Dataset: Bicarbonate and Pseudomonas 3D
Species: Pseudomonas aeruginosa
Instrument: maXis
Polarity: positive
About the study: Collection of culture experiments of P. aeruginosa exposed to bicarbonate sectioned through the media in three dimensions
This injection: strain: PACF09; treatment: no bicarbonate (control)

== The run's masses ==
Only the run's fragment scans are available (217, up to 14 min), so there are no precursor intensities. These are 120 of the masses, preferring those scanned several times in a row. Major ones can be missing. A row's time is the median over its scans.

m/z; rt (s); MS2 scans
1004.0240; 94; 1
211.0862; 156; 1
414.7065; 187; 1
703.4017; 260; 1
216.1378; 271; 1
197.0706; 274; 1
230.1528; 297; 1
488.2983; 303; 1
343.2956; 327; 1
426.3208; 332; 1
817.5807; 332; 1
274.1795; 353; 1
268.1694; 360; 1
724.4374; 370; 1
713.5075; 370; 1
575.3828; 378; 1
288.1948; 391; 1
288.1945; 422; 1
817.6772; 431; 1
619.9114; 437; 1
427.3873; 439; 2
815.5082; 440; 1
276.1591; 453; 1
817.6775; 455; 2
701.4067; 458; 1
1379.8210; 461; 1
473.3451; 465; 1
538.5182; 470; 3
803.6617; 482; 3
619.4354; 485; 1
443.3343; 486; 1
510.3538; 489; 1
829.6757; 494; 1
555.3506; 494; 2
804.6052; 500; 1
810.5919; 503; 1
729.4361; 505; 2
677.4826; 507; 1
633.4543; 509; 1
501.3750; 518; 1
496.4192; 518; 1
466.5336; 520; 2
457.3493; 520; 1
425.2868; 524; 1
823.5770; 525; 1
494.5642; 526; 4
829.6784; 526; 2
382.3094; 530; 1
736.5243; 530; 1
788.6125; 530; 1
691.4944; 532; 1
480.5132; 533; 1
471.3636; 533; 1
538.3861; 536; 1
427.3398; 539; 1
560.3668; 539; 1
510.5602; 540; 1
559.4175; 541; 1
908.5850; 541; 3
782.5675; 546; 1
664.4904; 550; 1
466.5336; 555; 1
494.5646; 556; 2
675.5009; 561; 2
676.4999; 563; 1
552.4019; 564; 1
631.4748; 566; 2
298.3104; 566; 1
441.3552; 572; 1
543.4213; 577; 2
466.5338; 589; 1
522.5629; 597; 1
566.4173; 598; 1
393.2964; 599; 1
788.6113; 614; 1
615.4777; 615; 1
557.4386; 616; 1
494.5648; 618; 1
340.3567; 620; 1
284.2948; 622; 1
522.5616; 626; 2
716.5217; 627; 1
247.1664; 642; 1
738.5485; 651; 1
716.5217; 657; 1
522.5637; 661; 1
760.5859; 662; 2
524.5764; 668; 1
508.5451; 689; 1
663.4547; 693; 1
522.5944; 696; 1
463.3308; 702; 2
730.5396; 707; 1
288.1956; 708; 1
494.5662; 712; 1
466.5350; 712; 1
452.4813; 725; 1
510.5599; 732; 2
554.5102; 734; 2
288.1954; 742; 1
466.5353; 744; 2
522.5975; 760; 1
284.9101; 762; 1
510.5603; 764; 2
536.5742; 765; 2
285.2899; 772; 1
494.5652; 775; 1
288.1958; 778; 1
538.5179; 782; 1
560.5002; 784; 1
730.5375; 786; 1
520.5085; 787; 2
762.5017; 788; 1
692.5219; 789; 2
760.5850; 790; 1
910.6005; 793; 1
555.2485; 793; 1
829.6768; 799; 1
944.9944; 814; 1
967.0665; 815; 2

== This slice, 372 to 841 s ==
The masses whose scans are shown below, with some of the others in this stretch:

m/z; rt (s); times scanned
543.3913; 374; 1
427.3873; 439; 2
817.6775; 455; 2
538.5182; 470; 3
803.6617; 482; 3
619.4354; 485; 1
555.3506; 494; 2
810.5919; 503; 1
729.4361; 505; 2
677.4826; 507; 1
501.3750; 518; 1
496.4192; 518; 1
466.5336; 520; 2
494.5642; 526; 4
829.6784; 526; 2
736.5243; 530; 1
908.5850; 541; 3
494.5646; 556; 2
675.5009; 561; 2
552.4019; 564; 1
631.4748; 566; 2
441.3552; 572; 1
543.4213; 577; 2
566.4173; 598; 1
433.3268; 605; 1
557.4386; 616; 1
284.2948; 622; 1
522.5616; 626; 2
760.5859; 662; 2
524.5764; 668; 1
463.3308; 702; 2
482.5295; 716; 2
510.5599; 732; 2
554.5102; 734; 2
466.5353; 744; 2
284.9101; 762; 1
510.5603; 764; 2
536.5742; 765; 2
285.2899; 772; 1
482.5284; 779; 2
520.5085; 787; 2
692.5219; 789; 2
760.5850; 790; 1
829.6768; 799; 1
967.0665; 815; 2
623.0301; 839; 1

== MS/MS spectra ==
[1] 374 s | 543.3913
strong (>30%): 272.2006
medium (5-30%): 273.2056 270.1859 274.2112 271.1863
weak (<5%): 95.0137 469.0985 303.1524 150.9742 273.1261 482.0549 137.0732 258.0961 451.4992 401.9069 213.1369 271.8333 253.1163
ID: Assigned ions: 272.2006 C18H26NO+, 270.1859 C18H24NO+. Tentative composition C36H51N2O2+. Estimated probability 0.82.

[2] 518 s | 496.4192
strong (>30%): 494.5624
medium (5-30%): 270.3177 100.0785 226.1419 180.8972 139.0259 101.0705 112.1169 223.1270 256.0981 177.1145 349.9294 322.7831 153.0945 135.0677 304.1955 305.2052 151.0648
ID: Low-mass fragments fit 101.0705 C4H9N2O+. Formula: undetermined. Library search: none.

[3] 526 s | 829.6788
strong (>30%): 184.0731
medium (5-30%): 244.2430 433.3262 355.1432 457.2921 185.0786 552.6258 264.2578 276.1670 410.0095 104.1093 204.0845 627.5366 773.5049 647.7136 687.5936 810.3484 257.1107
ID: Fragments: 647.7136 C44H91N2+, 184.0731 C5H15NO4P+. Ion C47H94N2O7P+, likely [M+NH4]+ of C47H90NO7P; structure open. Estimated probability 0.75.

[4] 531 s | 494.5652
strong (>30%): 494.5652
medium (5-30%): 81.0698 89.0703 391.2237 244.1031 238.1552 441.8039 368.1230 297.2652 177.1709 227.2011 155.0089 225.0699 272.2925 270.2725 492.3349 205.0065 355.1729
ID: Tentative composition C34H72N+.

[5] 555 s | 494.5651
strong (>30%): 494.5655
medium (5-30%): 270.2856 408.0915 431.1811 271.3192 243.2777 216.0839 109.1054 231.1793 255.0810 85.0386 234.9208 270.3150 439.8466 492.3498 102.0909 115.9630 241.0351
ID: Tentative composition C34H72N+. This scan alone may not settle the call.

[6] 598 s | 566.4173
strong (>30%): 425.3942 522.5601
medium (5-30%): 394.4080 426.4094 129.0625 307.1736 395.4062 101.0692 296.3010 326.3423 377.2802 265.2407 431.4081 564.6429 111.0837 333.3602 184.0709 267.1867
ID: Fragments: 431.4081 C26H55O4+, 377.2802 C20H42O4P+, 326.3423 C21H44NO+. Tentative composition C29H61NO7P+.

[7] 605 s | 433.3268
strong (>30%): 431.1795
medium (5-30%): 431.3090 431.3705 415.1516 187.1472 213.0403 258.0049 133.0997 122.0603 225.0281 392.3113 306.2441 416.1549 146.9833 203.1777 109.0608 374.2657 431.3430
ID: Formula: undetermined. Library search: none.

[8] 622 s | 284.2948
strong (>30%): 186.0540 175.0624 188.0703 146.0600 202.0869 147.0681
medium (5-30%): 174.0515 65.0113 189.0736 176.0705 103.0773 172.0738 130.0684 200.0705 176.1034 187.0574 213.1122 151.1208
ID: Tentative composition C18H38NO+. Some main peaks are unassigned, so the spectrum may be mixed.

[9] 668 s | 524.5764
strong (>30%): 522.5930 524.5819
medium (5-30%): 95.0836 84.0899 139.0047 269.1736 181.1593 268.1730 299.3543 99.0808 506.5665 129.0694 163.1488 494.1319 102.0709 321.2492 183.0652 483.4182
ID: Neutral losses: H2O to 506.5665. Low-mass fragments fit 163.1488 C12H19+, 129.0694 C10H9+. Formula: undetermined. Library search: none.

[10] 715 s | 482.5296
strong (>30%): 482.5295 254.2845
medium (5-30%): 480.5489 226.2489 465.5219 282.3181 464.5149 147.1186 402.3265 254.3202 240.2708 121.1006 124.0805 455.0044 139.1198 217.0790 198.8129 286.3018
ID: Low-mass fragments fit 121.1006 C9H13+. Formula: undetermined. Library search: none.

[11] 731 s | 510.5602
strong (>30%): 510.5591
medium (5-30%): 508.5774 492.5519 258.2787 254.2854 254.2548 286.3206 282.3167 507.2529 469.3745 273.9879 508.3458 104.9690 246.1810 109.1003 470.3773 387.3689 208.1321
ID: Tentative composition C34H72NO+. This scan alone may not settle the call.

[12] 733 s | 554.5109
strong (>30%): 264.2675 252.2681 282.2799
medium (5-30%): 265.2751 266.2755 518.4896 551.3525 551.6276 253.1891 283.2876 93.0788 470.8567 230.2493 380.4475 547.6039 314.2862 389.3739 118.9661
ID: Neutral losses: 2 H2O to 518.4896. Peaks explained: 282.2799 C18H36NO+, 264.2675 C18H34N+, 252.2681 C17H34N+. Probably Cer 34:1;O3, C34H67NO4, as [M+H]+. Estimated probability 0.75.

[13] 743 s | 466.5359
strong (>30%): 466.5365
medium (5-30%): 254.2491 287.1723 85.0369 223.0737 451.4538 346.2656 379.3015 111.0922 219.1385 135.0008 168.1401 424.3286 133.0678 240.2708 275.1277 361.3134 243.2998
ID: Tentative composition C32H68N+. This scan alone may not settle the call.

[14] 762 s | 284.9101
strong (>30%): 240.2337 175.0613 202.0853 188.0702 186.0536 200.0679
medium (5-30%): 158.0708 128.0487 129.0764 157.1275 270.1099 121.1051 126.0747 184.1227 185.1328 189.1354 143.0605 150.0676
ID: Formula: undetermined. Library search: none.

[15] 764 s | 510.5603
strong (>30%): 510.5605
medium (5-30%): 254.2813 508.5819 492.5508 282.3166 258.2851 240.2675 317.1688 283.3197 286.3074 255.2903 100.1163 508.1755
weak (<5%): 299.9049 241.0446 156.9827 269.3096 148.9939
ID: Neutral losses: H2O to 492.5508. Assigned ions: 492.5508 C34H70N+, 282.3166 C19H40N+, 240.2675 C16H34N+. Tentative composition C34H72NO+.

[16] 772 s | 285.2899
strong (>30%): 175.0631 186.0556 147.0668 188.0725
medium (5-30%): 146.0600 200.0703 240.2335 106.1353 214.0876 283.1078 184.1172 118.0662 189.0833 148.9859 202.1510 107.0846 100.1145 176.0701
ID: Formula: undetermined. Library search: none.

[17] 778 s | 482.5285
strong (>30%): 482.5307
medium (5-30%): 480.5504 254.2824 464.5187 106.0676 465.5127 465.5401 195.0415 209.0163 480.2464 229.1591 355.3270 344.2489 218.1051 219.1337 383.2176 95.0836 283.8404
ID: Neutral losses: H2O to 464.5187. Tentative composition C32H68NO+. This scan alone may not settle the call.

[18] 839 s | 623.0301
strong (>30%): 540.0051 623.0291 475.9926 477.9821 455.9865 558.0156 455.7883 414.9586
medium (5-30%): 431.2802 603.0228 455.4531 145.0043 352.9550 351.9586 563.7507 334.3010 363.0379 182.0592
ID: Neutral losses: HF to 603.0228. Formula: undetermined. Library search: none.

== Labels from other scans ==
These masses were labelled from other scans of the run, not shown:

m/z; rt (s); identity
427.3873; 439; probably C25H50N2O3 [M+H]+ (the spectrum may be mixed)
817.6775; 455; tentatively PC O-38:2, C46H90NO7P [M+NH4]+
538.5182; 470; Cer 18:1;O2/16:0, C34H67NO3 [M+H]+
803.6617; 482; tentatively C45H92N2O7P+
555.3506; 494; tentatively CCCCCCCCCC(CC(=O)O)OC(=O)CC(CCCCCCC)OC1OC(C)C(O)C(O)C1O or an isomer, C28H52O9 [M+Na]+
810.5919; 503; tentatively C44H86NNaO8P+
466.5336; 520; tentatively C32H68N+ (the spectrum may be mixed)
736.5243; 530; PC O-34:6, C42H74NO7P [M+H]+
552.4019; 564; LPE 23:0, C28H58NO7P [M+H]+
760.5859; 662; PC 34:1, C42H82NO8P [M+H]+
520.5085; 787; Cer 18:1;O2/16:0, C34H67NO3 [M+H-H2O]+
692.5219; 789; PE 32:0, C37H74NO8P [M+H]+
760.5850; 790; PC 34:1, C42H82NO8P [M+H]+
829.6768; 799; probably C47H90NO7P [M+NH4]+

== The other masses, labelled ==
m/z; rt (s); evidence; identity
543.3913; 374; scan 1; tentatively C36H51N2O2+
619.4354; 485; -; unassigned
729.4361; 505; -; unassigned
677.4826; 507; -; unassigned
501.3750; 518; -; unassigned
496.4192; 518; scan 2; unassigned
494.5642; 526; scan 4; tentatively C34H72N+
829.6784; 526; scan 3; probably C47H90NO7P [M+NH4]+
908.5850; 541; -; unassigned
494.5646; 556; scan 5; tentatively C34H72N+
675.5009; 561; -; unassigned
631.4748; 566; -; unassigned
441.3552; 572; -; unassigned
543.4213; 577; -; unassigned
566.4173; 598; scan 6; tentatively C29H61NO7P+
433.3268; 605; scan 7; unassigned
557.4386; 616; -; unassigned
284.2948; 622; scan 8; tentatively C18H38NO+ (the spectrum may be mixed)
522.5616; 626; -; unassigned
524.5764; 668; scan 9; unassigned
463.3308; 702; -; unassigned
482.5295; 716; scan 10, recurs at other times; unassigned (perhaps background, or a peak's tail)
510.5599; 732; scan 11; tentatively C34H72NO+
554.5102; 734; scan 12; likely Cer 34:1;O3, C34H67NO4 [M+H]+
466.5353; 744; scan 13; tentatively C32H68N+
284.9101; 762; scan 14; unassigned
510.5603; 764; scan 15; tentatively C34H72NO+
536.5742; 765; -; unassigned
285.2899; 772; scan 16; unassigned
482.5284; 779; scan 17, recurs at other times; tentatively C32H68NO+ (perhaps background, or a peak's tail)
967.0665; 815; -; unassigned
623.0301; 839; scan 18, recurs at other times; unassigned (perhaps background, or a peak's tail)